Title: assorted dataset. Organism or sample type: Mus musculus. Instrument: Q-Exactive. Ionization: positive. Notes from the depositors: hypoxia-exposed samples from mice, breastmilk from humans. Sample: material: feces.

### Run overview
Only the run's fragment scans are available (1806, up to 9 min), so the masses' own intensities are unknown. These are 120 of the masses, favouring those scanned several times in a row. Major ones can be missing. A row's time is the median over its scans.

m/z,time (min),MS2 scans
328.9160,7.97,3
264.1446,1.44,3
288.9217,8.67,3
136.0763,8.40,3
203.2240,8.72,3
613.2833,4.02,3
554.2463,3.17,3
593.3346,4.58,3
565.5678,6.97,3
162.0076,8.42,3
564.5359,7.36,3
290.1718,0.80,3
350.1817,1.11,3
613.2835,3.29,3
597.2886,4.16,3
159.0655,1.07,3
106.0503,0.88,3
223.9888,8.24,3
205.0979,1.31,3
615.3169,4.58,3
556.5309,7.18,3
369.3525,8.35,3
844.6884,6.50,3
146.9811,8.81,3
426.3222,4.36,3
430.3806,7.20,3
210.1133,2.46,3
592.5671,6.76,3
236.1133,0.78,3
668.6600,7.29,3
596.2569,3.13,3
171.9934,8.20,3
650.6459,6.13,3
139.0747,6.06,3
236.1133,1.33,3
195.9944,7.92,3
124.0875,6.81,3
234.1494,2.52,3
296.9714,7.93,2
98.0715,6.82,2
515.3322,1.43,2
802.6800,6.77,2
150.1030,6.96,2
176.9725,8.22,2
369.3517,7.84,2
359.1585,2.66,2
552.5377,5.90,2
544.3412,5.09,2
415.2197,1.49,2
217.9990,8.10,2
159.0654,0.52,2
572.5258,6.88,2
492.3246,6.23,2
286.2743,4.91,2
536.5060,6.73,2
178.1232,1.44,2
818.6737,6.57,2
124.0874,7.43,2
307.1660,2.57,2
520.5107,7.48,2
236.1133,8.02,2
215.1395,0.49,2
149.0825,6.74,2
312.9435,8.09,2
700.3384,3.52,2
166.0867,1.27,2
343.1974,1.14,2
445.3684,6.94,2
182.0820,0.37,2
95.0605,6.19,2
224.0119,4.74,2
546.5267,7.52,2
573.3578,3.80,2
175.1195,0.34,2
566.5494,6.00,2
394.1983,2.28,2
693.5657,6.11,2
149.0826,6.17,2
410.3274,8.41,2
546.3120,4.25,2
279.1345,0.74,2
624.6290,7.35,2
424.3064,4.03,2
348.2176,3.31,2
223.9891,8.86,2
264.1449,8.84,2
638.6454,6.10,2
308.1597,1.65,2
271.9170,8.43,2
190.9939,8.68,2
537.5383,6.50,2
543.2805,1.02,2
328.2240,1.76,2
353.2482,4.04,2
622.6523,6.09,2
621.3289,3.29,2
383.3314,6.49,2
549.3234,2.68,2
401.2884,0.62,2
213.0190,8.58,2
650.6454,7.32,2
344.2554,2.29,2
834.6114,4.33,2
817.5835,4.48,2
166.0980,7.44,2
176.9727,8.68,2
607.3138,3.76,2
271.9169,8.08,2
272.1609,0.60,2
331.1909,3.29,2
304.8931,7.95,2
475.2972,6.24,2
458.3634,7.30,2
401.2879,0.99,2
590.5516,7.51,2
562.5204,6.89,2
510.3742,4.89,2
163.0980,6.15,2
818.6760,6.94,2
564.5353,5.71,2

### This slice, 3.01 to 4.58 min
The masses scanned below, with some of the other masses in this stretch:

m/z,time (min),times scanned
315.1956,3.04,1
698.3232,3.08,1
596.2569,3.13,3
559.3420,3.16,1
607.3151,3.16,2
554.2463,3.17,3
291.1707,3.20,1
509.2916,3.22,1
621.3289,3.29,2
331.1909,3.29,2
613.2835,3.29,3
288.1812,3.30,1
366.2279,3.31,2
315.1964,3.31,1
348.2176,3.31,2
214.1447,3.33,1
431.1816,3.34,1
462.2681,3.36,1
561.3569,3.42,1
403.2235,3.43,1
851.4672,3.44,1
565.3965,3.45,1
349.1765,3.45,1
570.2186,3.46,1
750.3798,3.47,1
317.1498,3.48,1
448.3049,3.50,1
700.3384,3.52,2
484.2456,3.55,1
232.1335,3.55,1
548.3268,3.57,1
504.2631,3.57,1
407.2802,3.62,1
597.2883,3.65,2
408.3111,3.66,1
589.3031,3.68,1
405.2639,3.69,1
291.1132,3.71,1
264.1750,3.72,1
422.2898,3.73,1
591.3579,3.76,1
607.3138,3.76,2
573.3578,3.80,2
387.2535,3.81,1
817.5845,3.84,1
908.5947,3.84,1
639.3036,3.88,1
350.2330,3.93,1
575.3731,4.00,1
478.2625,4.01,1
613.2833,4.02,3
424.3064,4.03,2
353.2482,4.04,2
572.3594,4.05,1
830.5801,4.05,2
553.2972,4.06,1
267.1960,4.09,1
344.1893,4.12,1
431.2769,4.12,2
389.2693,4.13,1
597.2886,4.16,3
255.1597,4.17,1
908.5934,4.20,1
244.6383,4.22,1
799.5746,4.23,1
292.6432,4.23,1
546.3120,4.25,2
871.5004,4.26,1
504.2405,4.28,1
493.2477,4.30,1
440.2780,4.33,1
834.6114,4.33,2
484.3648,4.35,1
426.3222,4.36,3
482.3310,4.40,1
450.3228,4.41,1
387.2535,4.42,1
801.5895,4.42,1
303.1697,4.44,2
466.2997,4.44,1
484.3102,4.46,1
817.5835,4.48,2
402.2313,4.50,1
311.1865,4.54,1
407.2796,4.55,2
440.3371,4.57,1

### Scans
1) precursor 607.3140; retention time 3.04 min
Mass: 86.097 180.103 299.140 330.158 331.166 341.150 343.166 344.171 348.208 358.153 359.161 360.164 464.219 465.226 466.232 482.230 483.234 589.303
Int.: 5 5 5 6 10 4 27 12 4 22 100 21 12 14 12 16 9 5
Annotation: Ion C33H43N4O7+, likely [M+H]+ of C33H42N4O7; structure open. Likely class: Tetrapyrroles and derivatives.
Assigned peaks:
  589.303: C33H41N4O6+ (H2O lost)
  482.230: C26H32N3O6+
  465.226: C26H31N3O5+•
  464.219: C26H30N3O5+
  359.161: C19H23N2O5+
  358.153: C19H22N2O5+•
  343.166: C19H23N2O4+
  331.166: C18H23N2O4+
  299.140: C17H19N2O3+
  180.103: C10H14NO2+
  86.097: C5H12N+

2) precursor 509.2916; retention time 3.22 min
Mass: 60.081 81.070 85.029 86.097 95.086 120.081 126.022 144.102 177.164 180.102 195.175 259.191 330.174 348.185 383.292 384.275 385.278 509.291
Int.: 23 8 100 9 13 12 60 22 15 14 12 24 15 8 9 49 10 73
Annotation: Ion C23H45N2O8S+, likely [M+H]+ of C23H44N2O8S; structure open. Likely class: Fatty Acyls.
Candidates for C23H44N2O8S [M+H]+, with the chance of each:
  22% C[N+](C)(C)CC(CC(=O)[O-])OC(=O)CCCCCCCCCCCCC(=O)NCCS(=O)(=O)O (in silico)
  78% other
Assigned peaks:
  509.291: precursor
  384.275: C21H38NO5+
  383.292: C21H39N2O4+
  348.185: C16H30NO5S+
  330.174: C16H28NO4S+
  259.191: C14H27O4+
  195.175: C13H23O+
  180.102: C10H14NO2+
  177.164: C13H21+
  144.102: C7H14NO2+
  126.022: C2H8NO3S+
  120.081: C8H10N+
  95.086: C7H11+
  86.097: C5H12N+
  85.029: C4H5O2+
  81.070: C6H9+
  60.081: C3H10N+

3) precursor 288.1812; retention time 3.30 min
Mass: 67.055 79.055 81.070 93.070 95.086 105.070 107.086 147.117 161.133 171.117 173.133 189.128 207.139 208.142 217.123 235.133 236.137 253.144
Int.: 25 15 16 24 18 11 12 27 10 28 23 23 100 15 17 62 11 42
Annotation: Ion C14H26NO5+, likely [M+NH4]+ of C14H22O5; structure open.
Assigned peaks:
  253.144: C14H21O4+ (H2O + NH3 lost)
  235.133: C14H19O3+ (2 H2O + NH3 lost)
  217.123: C14H17O2+
  207.139: C13H19O2+
  189.128: C13H17O+
  173.133: C13H17+
  171.117: C13H15+
  161.133: C12H17+
  147.117: C11H15+
  107.086: C8H11+
  105.070: C8H9+
  95.086: C7H11+
  93.070: C7H9+
  81.070: C6H9+
  79.055: C6H7+
  67.055: C5H7+

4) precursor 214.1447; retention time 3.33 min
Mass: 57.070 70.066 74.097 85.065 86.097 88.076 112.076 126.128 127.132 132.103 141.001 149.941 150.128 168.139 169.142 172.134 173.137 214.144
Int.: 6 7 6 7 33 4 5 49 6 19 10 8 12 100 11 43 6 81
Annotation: Ion C11H20NO3+, likely [M+H]+ of C11H19NO3; structure open. Likely class: Carboxylic acids and derivatives.
Candidates for C11H19NO3 [M+H]+, with the chance of each:
  30% 4-methyl-2-[[(Z)-4-oxopent-2-en-2-yl]amino]pentanoic acid, CC(=O)C=C(C)NC(CC(C)C)C(=O)O
  3% CCC(C)C(NC(C)=CC(C)=O)C(=O)O (in silico)
  67% other
Assigned peaks:
  214.144: precursor
  172.134: C9H18NO2+ (C2H2O lost)
  168.139: C10H18NO+ (CH2O2 lost)
  150.128: C10H16N+ (CH2O2 + H2O lost)
  132.103: C6H14NO2+ (C5H6O lost)
  126.128: C8H16N+ (C3H4O3 lost)
  112.076: C6H10NO+
  88.076: C4H10NO+
  86.097: C5H12N+
  85.065: C5H9O+
  74.097: C4H12N+
  70.066: C4H8N+
  57.070: C4H9+

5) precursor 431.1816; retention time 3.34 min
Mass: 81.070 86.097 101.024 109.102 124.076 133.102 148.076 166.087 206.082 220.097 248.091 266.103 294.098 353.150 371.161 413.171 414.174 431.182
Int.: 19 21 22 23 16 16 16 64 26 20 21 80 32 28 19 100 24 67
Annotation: C22H27N2O7+ fits the precursor's mass; [M+H]+ of C22H26N2O7. Structure not assigned.
Assigned peaks:
  431.182: precursor
  413.171: C22H25N2O6+ (H2O lost)
  371.161: C20H23N2O5+ (C2H4O2 lost)
  353.150: C20H21N2O4+ (C2H6O3 lost)
  294.098: C14H16NO6+
  266.103: C13H16NO5+
  248.091: C13H14NO4+
  220.097: C12H14NO3+
  206.082: C11H12NO3+
  166.087: C9H12NO2+
  148.076: C9H10NO+
  133.102: C10H13+
  124.076: C7H10NO+
  109.102: C8H13+
  101.024: C4H5O3+
  86.097: C5H12N+
  81.070: C6H9+

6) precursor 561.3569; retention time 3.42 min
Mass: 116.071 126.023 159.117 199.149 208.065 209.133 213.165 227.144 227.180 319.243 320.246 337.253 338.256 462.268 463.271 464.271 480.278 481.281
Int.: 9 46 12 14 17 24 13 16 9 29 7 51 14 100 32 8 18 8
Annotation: Ion C28H53N2O7S+, likely [M+NH4]+ of C28H49NO7S; structure open.
Assigned peaks:
  480.278: C26H42NO5S+
  462.268: C26H40NO4S+
  337.253: C16H37N2O3S+
  319.243: C16H35N2O2S+
  227.180: C17H23+
  227.144: C16H19O+
  213.165: C16H21+
  208.065: C7H14NO4S+
  199.149: C15H19+
  159.117: C12H15+
  126.023: C2H8NO3S+
  116.071: C5H10NO2+

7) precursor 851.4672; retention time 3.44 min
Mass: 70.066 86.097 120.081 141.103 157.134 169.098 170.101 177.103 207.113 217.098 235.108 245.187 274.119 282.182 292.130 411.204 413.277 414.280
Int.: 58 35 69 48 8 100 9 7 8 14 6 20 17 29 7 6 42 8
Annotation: Ion formula C43H63N8O10+; adduct and structure open.
Assigned peaks:
  292.130: C14H18N3O4+
  282.182: C14H24N3O3+
  274.119: C14H16N3O3+
  245.187: C12H25N2O3+
  235.108: C12H15N2O3+
  217.098: C12H13N2O2+
  207.113: C11H15N2O2+
  177.103: C10H13N2O+
  169.098: C8H13N2O2+
  157.134: C8H17N2O+
  141.103: C7H13N2O+
  120.081: C8H10N+
  86.097: C5H12N+
  70.066: C4H8N+

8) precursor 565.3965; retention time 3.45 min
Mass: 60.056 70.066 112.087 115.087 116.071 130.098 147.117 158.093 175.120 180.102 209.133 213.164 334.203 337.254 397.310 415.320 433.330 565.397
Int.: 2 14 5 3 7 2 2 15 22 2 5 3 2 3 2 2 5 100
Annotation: Level 3: C30H52N4O6 | [M+H]+ | Arg-CA or isomer | C(CN=C(N)N)CC(NC(=O)CCC(C)C1CCC2C3C(O)CC4CC(O)CCC4(C)C3CC(O)C12C)C(=O)O.
Assigned peaks:
  565.397: precursor
  213.164: C16H21+
  209.133: C16H17+
  175.120: C6H15N4O2+
  158.093: C6H12N3O2+
  147.117: C11H15+
  130.098: C5H12N3O+
  116.071: C5H10NO2+
  115.087: C5H11N2O+
  112.087: C5H10N3+
  70.066: C4H8N+

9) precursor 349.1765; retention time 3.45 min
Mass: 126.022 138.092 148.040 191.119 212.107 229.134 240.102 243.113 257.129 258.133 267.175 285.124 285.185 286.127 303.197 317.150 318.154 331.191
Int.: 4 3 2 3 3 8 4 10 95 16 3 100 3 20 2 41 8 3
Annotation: Ion C18H25N2O5+, likely [M+H]+ of C18H24N2O5; structure open.
Assigned peaks:
  317.150: C17H21N2O4+ (CH4O lost)
  285.124: C16H17N2O3+
  257.129: C15H17N2O2+ (C3H8O3 lost)
  243.113: C14H15N2O2+
  240.102: C15H14NO2+
  229.134: C14H17N2O+

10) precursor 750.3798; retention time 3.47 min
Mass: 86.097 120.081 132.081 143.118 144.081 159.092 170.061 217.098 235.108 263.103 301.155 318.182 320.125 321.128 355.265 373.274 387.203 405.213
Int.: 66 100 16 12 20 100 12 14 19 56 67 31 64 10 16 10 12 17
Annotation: Ion C38H52N7O9+, likely [M+H]+ of C38H51N7O9; structure open. Likely class: Polypeptides.
Assigned peaks:
  373.274: C24H37O3+
  355.265: C24H35O2+
  320.125: C15H18N3O5+
  318.182: C17H24N3O3+
  301.155: C17H21N2O3+
  263.103: C13H15N2O4+
  235.108: C12H15N2O3+
  217.098: C12H13N2O2+
  170.061: C11H8NO+
  159.092: C10H11N2+
  144.081: C10H10N+
  143.118: C7H15N2O+
  132.081: C9H10N+
  120.081: C8H10N+
  86.097: C5H12N+

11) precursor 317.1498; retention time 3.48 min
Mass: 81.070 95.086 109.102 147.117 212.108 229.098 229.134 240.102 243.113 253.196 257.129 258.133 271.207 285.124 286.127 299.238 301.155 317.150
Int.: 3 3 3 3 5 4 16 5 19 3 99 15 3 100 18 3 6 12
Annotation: Ion formula C17H21N2O4+; adduct and structure open.
Assigned peaks:
  317.150: precursor
  285.124: C16H17N2O3+ (CH4O lost)
  257.129: C15H17N2O2+ (C2H4O2 lost)
  243.113: C14H15N2O2+ (C3H6O2 lost)
  240.102: C15H14NO2+ (C2H7NO2 lost)
  229.134: C14H17N2O+ (C3H4O3 lost)
  212.108: C14H14NO+

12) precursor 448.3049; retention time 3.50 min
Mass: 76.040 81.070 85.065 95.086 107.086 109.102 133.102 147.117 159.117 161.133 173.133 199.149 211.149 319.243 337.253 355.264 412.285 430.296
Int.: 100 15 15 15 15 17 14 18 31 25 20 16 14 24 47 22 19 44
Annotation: Ion C26H42NO5+, likely [M+H]+ of C26H41NO5; structure open. Likely class: Steroids and steroid derivatives.
Candidates for C26H41NO5 [M+H]+, with the chance of each:
  18% 7-oxo-glycolithocholate, CC(CCC(=O)NCC(=O)O)C1CCC2C3C(=O)CC4CC(O)CCC4(C)C3CCC12C
  3% CC(CCC(=O)NCC(=O)O)C1CCC2C3CC(=O)C4CC(O)CCC4(C)C3CCC12C (in silico)
  79% other
Assigned peaks:
  430.296: C26H40NO4+ (H2O lost)
  412.285: C26H38NO3+ (2 H2O lost)
  355.264: C24H35O2+ (C2H7NO3 lost)
  337.253: C24H33O+
  319.243: C24H31+
  211.149: C16H19+
  199.149: C15H19+
  173.133: C13H17+
  161.133: C12H17+
  159.117: C12H15+
  147.117: C11H15+
  133.102: C10H13+
  109.102: C8H13+
  107.086: C8H11+
  95.086: C7H11+
  85.065: C5H9O+
  81.070: C6H9+
  76.040: C2H6NO2+

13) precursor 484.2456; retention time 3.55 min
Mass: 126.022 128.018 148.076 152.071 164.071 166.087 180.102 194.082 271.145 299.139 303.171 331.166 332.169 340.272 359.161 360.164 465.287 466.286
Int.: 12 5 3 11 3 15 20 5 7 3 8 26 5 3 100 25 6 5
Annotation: Ion C26H34N3O6+, likely [M+H]+ of C26H33N3O6; structure open. Likely class: Tetrapyrroles and derivatives.
Assigned peaks:
  359.161: C19H23N2O5+
  331.166: C18H23N2O4+
  303.171: C17H23N2O3+
  271.145: C16H19N2O2+
  194.082: C10H12NO3+
  180.102: C10H14NO2+
  166.087: C9H12NO2+
  152.071: C8H10NO2+

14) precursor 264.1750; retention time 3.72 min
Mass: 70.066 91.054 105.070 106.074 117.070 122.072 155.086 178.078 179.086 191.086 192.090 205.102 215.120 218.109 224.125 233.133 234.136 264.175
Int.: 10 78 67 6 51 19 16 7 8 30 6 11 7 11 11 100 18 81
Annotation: Ion formula C19H22N+; adduct and structure open. Likely class: Dibenzocycloheptenes.
Assigned peaks:
  264.175: precursor
  233.133: C18H17+ (CH5N lost)
  218.109: C17H14+•
  205.102: C16H13+ (C3H9N lost)
  191.086: C15H11+ (C4H11N lost)
  179.086: C14H11+ (C5H11N lost)
  155.086: C12H11+
  117.070: C9H9+
  105.070: C8H9+
  91.054: C7H7+
  70.066: C4H8N+

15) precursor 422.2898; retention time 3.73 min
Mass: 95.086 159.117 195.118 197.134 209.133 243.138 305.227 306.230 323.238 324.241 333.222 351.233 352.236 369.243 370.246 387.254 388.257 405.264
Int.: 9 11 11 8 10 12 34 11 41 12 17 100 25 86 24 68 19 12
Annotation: Tentatively 3a-7,12-diketo-cholanic-acid, CC(CCC(=O)O)C1CCC2C3C(=O)CC4CC(O)CCC4(C)C3CC(=O)C12C or a related isomer (C24H36O5, [M+NH4]+). Likely class: Steroids and steroid derivatives.
Candidates for C24H36O5 [M+NH4]+, with the chance of each:
  34% 3a-7,12-diketo-cholanic-acid, CC(CCC(=O)O)C1CCC2C3C(=O)CC4CC(O)CCC4(C)C3CC(=O)C12C
  5% 3alpha-Hydroxy-1,7-dioxo-5beta-cholan-24-oic Acid, CC(CCC(=O)O)C1CCC2C3C(=O)CC4CC(O)CC(=O)C4(C)C3CCC12C
  3% CC(CCC(=O)O)C1CCC2C3CC(=O)C4CC(=O)CCC4(C)C3CC(O)C12C
  58% other
Assigned peaks:
  405.264: C24H37O5+ (NH3 lost)
  387.254: C24H35O4+ (H2O + NH3 lost)
  369.243: C24H33O3+ (2 H2O + NH3 lost)
  351.233: C24H31O2+
  333.222: C24H29O+
  323.238: C23H31O+
  305.227: C23H29+
  209.133: C16H17+
  197.134: C15H17+
  195.118: C15H15+
  159.117: C12H15+
  95.086: C7H11+

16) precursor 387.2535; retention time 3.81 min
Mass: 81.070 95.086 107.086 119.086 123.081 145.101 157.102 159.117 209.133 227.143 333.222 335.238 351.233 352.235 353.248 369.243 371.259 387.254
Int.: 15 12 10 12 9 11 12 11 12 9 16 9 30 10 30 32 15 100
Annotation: Appears at about the same time as scan 15, and the two masses fit one molecule, C24H36O5, as [M+NH4]+ there and [M+H-H2O]+ here. That would make the ion C24H35O4+.
Assigned peaks:
  387.254: precursor
  369.243: C24H33O3+ (H2O lost)
  351.233: C24H31O2+ (2 H2O lost)
  333.222: C24H29O+ (3 H2O lost)
  227.143: C16H19O+
  209.133: C16H17+
  159.117: C12H15+
  157.102: C12H13+
  145.101: C11H13+
  123.081: C8H11O+
  119.086: C9H11+
  107.086: C8H11+
  95.086: C7H11+
  81.070: C6H9+

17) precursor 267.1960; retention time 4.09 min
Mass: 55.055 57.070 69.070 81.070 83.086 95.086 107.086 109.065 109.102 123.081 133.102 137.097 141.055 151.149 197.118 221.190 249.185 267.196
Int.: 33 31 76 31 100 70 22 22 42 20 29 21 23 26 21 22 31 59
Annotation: Ion formula C16H27O3+; adduct and structure open.
Candidates for C16H26O3 [M+H]+, with the chance of each:
  25% 3-[(Z)-4,8-dimethyldec-7-en-3-yl]oxolane-2,5-dione, CCC(C)=CCCC(C)C(CC)C1CC(=O)OC1=O
  21% 3-[(E)-4,6,8-trimethylnon-2-en-2-yl]oxolane-2,5-dione, CC(=CC(C)CC(C)CC(C)C)C1CC(=O)OC1=O
  9% 3-(4,6-dimethyldec-1-en-2-yl)oxolane-2,5-dione, C=C(CC(C)CC(C)CCCC)C1CC(=O)OC1=O
  5% 3-[(E)-2,4,6-trimethylnon-2-enyl]oxolane-2,5-dione, CCCC(C)CC(C)C=C(C)CC1CC(=O)OC1=O
  3% 3-[(E)-dodec-2-enyl]oxolane-2,5-dione, CCCCCCCCCC=CCC1CC(=O)OC1=O
  37% other
Assigned peaks:
  267.196: precursor
  249.185: C16H25O2+ (H2O lost)
  221.190: C15H25O+ (CH2O2 lost)
  197.118: C11H17O3+ (C5H10 lost)
  151.149: C11H19+
  141.055: C7H9O3+
  137.097: C9H13O+
  133.102: C10H13+
  123.081: C8H11O+
  109.102: C8H13+
  109.065: C7H9O+
  107.086: C8H11+
  95.086: C7H11+
  83.086: C6H11+
  81.070: C6H9+
  69.070: C5H9+
  57.070: C4H9+
  55.055: C4H7+

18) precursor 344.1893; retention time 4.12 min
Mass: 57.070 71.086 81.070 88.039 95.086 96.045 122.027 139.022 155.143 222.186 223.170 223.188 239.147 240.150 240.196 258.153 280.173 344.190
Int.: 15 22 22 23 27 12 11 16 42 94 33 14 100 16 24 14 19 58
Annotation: Ion C17H30NO4S+, likely [M+H]+ of C17H29NO4S; structure open. Likely class: Carboxylic acids and derivatives.
Assigned peaks:
  344.190: precursor
  280.173: C16H26NOS+ (CH2O2 + H2O lost)
  258.153: C13H24NO2S+ (C4H6O2 lost)
  240.196: C14H26NO2+
  239.147: C14H23OS+
  223.170: C14H23O2+
  222.186: C14H24NO+
  155.143: C10H19O+
  139.022: C7H7OS+
  122.027: C3H8NO2S+
  96.045: C5H6NO+
  95.086: C7H11+
  88.039: C3H6NO2+
  81.070: C6H9+
  71.086: C5H11+
  57.070: C4H9+

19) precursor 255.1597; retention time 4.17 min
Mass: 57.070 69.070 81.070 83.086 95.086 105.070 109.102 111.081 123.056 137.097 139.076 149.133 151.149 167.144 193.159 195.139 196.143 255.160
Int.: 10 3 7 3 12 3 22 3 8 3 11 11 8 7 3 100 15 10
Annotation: Ion formula C14H23O4+; adduct and structure open.
Assigned peaks:
  255.160: precursor
  195.139: C12H19O2+ (C2H4O2 lost)
  167.144: C11H19O+ (C3H4O3 lost)
  151.149: C11H19+
  149.133: C11H17+
  139.076: C8H11O2+
  109.102: C8H13+
  95.086: C7H11+
  81.070: C6H9+
  57.070: C4H9+

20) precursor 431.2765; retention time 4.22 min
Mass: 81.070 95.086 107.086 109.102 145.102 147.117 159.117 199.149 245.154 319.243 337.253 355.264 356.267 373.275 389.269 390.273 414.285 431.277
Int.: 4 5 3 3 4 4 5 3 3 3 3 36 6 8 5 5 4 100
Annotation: Best ion formula, uncertain: C24H40NaO5+.
Assigned peaks:
  431.277: precursor
  373.275: C24H37O3+
  355.264: C24H35O2+
  337.253: C24H33O+
  245.154: C16H21O2+
  199.149: C15H19+
  159.117: C12H15+
  147.117: C11H15+
  145.102: C11H13+
  109.102: C8H13+
  107.086: C8H11+
  95.086: C7H11+
  81.070: C6H9+

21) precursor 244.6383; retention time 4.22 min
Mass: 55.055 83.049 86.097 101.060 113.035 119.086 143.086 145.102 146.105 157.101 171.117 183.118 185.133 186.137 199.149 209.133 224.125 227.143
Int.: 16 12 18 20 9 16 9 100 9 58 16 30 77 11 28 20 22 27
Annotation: Unassigned.

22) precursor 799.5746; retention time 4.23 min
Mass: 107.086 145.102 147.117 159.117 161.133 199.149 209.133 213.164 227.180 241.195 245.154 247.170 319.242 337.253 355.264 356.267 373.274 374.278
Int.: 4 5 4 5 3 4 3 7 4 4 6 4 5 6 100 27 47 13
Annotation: Ion formula C48H79O9+; adduct and structure open. This ion alone may not settle the call.
Assigned peaks:
  373.274: C24H37O3+
  355.264: C24H35O2+
  337.253: C24H33O+
  319.242: C24H31+
  245.154: C16H21O2+
  213.164: C16H21+
  199.149: C15H19+
  159.117: C12H15+
  145.102: C11H13+
  107.086: C8H11+

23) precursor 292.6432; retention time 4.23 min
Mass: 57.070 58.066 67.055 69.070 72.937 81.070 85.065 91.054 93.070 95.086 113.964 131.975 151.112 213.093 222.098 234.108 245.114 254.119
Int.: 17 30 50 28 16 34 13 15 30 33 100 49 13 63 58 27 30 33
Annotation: Low-mass fragments fit 91.054 C7H7+, 85.065 C5H9O+, 81.070 C6H9+, 69.070 C5H9+, 67.055 C5H7+, 58.066 C3H8N+, 57.070 C4H9+.

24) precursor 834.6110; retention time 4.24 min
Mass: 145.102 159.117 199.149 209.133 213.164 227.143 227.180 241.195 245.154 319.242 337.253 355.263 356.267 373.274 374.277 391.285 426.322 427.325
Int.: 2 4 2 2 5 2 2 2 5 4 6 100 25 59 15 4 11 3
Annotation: Ion formula C48H84NO10+; adduct and structure open.
Assigned peaks:
  426.322: C24H44NO5+
  373.274: C24H37O3+
  355.263: C24H35O2+
  337.253: C24H33O+
  319.242: C24H31+
  245.154: C16H21O2+
  213.164: C16H21+

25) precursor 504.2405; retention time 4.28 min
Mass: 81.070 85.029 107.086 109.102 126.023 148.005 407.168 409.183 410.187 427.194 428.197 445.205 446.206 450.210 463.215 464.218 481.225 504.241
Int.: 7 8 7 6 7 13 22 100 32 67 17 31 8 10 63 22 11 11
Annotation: Low-mass fragments fit 109.102 C8H13+, 107.086 C8H11+, 85.029 C4H5O2+, 81.070 C6H9+.

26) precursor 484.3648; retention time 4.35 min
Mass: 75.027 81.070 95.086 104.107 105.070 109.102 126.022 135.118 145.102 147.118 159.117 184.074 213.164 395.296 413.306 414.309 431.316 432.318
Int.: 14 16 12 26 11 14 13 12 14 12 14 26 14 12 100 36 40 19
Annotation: Ion formula C27H50NO6+; adduct and structure open. Likely class: Steroids and steroid derivatives.
Assigned peaks:
  431.316: C27H43O4+ (2 H2O + NH3 lost)
  413.306: C27H41O3+
  395.296: C27H39O2+
  213.164: C16H21+
  159.117: C12H15+
  147.118: C11H15+
  145.102: C11H13+
  135.118: C10H15+
  109.102: C8H13+
  105.070: C8H9+
  95.086: C7H11+
  81.070: C6H9+

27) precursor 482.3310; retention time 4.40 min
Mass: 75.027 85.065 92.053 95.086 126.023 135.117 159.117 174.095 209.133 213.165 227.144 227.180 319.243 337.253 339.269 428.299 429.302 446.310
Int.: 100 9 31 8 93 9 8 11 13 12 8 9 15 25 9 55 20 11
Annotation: Ion C27H48NO4S+, likely [M+H]+ of C27H47NO4S; structure open. Likely class: Steroids and steroid derivatives.
Candidates for C27H47NO4S [M+H]+, with the chance of each:
  47% CSCCNC(=O)CCC(C)C1CCC2C3C(O)CC4CC(O)CCC4(C)C3CC(O)C12C
  17% CSCCNC(=O)CCC(C)C1CCC2C3C(O)C(O)C4CC(O)CCC4(C)C3CCC12C
  36% other
Assigned peaks:
  446.310: C27H44NO2S+ (2 H2O lost)
  428.299: C27H42NOS+ (3 H2O lost)
  339.269: C24H35O+
  337.253: C24H33O+
  319.243: C24H31+
  227.180: C17H23+
  227.144: C16H19O+
  213.165: C16H21+
  209.133: C16H17+
  174.095: C8H16NOS+
  159.117: C12H15+
  135.117: C10H15+
  126.023: C2H8NO3S+
  95.086: C7H11+
  92.053: C3H10NS+
  85.065: C5H9O+
  75.027: C3H7S+

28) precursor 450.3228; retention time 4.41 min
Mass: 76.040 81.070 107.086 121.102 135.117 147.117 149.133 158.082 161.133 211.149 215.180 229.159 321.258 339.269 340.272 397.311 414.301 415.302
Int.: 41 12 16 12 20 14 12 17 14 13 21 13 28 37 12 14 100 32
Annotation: C26H43NO5, seen as [M+H]+. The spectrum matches Glycoursodeoxycholic acid, C12(C)CCC(O)CC1CC(O)C1C2CCC2(C)C(C(C)CCC(=O)NCC(=O)O)CCC12 (MSI level 2). The isomer glycodeoxycholic acid (CC(CCC(=O)NCC(=O)O)C1CCC2C3CCC4CC(O)CCC4(C)C3CC(O)C12C) fits about as well. (Lipids and lipid-like molecules / Steroids and steroid derivatives).
Assigned peaks:
  414.301: C26H40NO3+ (2 H2O lost)
  339.269: C24H35O+
  321.258: C24H33+
  229.159: C16H21O+
  215.180: C16H23+
  211.149: C16H19+
  161.133: C12H17+
  158.082: C7H12NO3+
  149.133: C11H17+
  147.117: C11H15+
  135.117: C10H15+
  121.102: C9H13+
  107.086: C8H11+
  81.070: C6H9+
  76.040: C2H6NO2+

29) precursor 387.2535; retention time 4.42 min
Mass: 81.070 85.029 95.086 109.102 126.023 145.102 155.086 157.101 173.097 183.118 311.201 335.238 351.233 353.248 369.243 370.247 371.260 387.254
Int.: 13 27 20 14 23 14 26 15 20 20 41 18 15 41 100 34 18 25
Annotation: Ion formula C24H35O4+; adduct and structure open. Likely class: Steroids and steroid derivatives.
Candidates, with the chance of each:
  30% 12alpha-hydroxy-3-oxochola-4,6-dien-24-oate, CC(CCC(=O)O)C1CCC2C3C=CC4=CC(=O)CCC4(C)C3CC(O)C12C as [M+H]+
  5% 7alpha,12alpha-dihydroxy-3-oxochol-4-en-24-oate, CC(CCC(=O)O)C1CCC2C3C(O)CC4=CC(=O)CCC4(C)C3CC(O)C12C as [M+H-H2O]+
  65% other
Assigned peaks:
  387.254: precursor
  369.243: C24H33O3+ (H2O lost)
  351.233: C24H31O2+ (2 H2O lost)
  311.201: C21H27O2+ (C3H8O2 lost)
  183.118: C14H15+
  173.097: C12H13O+
  157.101: C12H13+
  155.086: C12H11+
  145.102: C11H13+
  109.102: C8H13+
  95.086: C7H11+
  85.029: C4H5O2+
  81.070: C6H9+

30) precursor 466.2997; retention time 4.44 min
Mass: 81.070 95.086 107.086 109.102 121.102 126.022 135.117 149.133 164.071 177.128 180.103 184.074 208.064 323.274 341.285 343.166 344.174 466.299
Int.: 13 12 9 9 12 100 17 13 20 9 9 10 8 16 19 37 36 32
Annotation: [M+H-H2O]+ of C26H45NO5S: Taurolithocholic acid, CC(CCC(=O)NCCS(=O)(=O)O)C1CCC2C3CCC4CC(O)CCC4(C)C3CCC12C, or an isomer much like it. Likely class: Steroids and steroid derivatives.
Candidates for C26H45NO5S [M+H-H2O]+, with the chance of each:
  10% Taurolithocholic acid, CC(CCC(=O)NCCS(=O)(=O)O)C1CCC2C3CCC4CC(O)CCC4(C)C3CCC12C
  4% CC(CCC(=O)NCCS(=O)(=O)O)C1CCC2C3CCC4CC(O)CCC4(C)C3CC(C)C12
  86% other
Assigned peaks:
  466.299: precursor
  341.285: C24H37O+
  323.274: C24H35+
  208.064: C7H14NO4S+
  180.103: C10H14NO2+
  177.128: C12H17O+
  164.071: C9H10NO2+
  149.133: C11H17+
  135.117: C10H15+
  126.022: C2H8NO3S+
  121.102: C9H13+
  109.102: C8H13+
  107.086: C8H11+
  95.086: C7H11+
  81.070: C6H9+

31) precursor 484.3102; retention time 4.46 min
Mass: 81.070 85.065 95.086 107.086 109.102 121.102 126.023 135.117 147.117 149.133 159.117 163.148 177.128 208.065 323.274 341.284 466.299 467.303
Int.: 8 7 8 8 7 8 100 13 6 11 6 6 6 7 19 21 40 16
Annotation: Comes out with scan 30, and the two masses fit one molecule, C26H45NO5S, as [M+H-H2O]+ there and [M+H]+ here. Taurolithocholic acid, C26H45NO5S, [M+H]+, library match (level 2). SMILES CC(CCC(=O)NCCS(=O)(=O)O)C1CCC2C3CCC4CC(O)CCC4(C)C3CCC12C. (Lipids and lipid-like molecules / Steroids and steroid derivatives).
Assigned peaks:
  466.299: C26H44NO4S+ (H2O lost)
  341.284: C24H37O+
  323.274: C24H35+
  208.065: C7H14NO4S+ from *C(C)CCC(=O)NCCS(=O)(=O)O
  177.128: C12H17O+
  163.148: C12H19+
  159.117: C12H15+
  149.133: C11H17+
  147.117: C11H15+
  135.117: C10H15+
  126.023: C2H8NO3S+
  121.102: C9H13+
  109.102: C8H13+
  107.086: C8H11+
  95.086: C7H11+
  85.065: C5H9O+
  81.070: C6H9+

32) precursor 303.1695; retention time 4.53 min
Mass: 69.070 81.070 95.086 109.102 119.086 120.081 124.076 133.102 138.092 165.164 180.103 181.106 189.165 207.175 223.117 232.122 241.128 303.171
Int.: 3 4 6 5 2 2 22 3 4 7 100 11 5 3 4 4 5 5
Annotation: Best ion formula, uncertain: C17H23N2O3+.
Assigned peaks:
  303.171: precursor
  189.165: C14H21+
  180.103: C10H14NO2+
  124.076: C7H10NO+
  109.102: C8H13+
  95.086: C7H11+

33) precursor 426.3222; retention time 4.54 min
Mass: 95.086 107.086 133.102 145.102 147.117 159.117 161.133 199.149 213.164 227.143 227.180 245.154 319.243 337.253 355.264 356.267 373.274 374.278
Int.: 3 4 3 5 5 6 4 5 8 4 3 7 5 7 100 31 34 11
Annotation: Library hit: cholic acid; C24H40O5; [M+NH4]+; CC(CCC(=O)O)C1CCC2C3C(O)CC4CC(O)CCC4(C)C3CC(O)C12C. (Lipids and lipid-like molecules > Steroids and steroid derivatives).
Assigned peaks:
  373.274: C24H37O3+ (2 H2O + NH3 lost)
  355.264: C24H35O2+
  337.253: C24H33O+
  227.180: C17H23+
  227.143: C16H19O+
  213.164: C16H21+
  199.149: C15H19+
  161.133: C12H17+
  159.117: C12H15+
  147.117: C11H15+
  145.102: C11H13+
  133.102: C10H13+
  107.086: C8H11+
  95.086: C7H11+

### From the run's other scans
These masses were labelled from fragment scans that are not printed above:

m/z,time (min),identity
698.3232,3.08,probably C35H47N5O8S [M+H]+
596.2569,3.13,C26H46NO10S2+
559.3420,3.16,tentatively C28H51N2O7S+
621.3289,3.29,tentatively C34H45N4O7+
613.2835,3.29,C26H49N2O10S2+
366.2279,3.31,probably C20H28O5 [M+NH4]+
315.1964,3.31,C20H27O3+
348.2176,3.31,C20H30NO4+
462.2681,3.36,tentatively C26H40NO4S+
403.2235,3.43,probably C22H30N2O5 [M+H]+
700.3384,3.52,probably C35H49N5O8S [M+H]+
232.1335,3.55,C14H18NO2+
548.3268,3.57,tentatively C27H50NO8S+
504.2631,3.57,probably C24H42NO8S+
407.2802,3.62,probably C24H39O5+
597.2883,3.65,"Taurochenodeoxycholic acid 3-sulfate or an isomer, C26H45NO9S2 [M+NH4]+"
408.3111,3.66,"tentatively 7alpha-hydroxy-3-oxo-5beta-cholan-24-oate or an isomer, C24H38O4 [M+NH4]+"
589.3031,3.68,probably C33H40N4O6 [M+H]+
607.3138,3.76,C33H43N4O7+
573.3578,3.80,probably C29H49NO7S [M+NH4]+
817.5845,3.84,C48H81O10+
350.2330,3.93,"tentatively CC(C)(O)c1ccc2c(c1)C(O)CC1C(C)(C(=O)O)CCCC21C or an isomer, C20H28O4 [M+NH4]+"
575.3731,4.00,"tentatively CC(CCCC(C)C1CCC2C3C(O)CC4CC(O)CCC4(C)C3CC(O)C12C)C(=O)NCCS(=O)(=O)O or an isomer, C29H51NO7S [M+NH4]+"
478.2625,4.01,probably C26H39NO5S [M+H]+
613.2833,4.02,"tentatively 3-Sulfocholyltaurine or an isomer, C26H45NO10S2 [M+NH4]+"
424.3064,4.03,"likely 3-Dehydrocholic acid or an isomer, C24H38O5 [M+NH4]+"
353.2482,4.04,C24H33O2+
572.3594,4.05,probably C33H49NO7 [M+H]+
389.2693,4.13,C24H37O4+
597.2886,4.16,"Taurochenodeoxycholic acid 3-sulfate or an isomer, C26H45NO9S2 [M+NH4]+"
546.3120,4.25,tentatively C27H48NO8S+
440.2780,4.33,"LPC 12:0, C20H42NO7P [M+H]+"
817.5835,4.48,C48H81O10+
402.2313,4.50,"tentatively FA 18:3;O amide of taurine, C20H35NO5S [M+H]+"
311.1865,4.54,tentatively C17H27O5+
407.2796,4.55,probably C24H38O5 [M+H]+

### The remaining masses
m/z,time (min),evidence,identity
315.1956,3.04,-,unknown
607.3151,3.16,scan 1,probably C33H42N4O7 [M+H]+
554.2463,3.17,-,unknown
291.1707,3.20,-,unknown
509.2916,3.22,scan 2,probably C23H44N2O8S [M+H]+
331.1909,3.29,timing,probably [M+H-H2O]+ of the molecule that gives 366.2279 (C20H28O5)
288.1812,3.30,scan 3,probably C14H22O5 [M+NH4]+
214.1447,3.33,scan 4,probably C11H19NO3 [M+H]+
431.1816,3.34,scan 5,probably C22H26N2O7 [M+H]+
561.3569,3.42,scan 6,probably C28H49NO7S [M+NH4]+
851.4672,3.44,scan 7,C43H63N8O10+
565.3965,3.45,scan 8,"tentatively Arg-CA or an isomer, C30H52N4O6 [M+H]+"
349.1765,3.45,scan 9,probably C18H24N2O5 [M+H]+
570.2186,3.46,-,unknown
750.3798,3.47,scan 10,probably C38H51N7O9 [M+H]+
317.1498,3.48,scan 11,C17H21N2O4+
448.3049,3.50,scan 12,probably C26H41NO5 [M+H]+
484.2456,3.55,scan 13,probably C26H33N3O6 [M+H]+
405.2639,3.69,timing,"probably [M+H]+ of the molecule that gives 422.2898 (tentatively 3a-7,12-diketo-cholanic-acid or an isomer)"
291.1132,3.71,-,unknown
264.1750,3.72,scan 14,C19H22N+
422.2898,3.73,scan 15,"tentatively 3a-7,12-diketo-cholanic-acid or an isomer, C24H36O5 [M+NH4]+"
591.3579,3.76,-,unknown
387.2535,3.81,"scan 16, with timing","probably [M+H-H2O]+ of the molecule that gives 422.2898 (tentatively 3a-7,12-diketo-cholanic-acid or an isomer)"
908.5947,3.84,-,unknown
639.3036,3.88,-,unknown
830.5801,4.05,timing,probably [2M+NH4]+ of the molecule that gives 424.3064 (likely 3-Dehydrocholic acid or an isomer)
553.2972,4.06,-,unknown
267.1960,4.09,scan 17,C16H27O3+
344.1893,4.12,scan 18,probably C17H29NO4S [M+H]+
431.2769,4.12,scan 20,tentatively C24H40NaO5+
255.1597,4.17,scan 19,C14H23O4+
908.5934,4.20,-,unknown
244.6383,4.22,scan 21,unknown
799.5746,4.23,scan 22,probably C48H79O9+
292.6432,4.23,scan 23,unknown
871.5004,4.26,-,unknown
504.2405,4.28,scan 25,unknown
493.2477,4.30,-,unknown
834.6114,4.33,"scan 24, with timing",probably [2M+NH4]+ of the molecule that gives 426.3222 (putatively cholic acid)
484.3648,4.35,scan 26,C27H50NO6+
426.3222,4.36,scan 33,"putatively cholic acid, C24H40O5 [M+NH4]+"
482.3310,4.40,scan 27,probably C27H47NO4S [M+H]+
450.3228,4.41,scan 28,"putatively Glycoursodeoxycholic acid or an isomer, C26H43NO5 [M+H]+"
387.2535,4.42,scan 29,C24H35O4+
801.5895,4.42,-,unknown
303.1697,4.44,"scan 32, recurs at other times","tentatively C17H23N2O3+ (perhaps background, or a peak's tail)"
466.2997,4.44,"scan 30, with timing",probably [M+H-H2O]+ of the molecule that gives 484.3102 (putatively Taurolithocholic acid)
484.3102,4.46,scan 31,"putatively Taurolithocholic acid, C26H45NO5S [M+H]+"
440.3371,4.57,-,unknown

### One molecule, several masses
- At 3.31 min, 2 masses probably come from one molecule, C20H28O5: 366.2279 [M+NH4]+ and 331.1909 [M+H-H2O]+.
- At 3.73 min, 3 masses probably come from one molecule, tentatively 3a-7,12-diketo-cholanic-acid or an isomer (C24H36O5): 422.2898 [M+NH4]+, 405.2639 [M+H]+ and 387.2535 [M+H-H2O]+.
- At 4.03 min, 2 masses probably come from one molecule, likely 3-Dehydrocholic acid or an isomer (C24H38O5): 424.3064 [M+NH4]+ and 830.5801 [2M+NH4]+.
- At 4.36 min, 2 masses probably come from one molecule, putatively cholic acid (C24H40O5): 426.3222 [M+NH4]+ and 834.6114 [2M+NH4]+.
- At 4.46 min, 2 masses probably come from one molecule, putatively Taurolithocholic acid (C26H45NO5S): 484.3102 [M+H]+ and 466.2997 [M+H-H2O]+.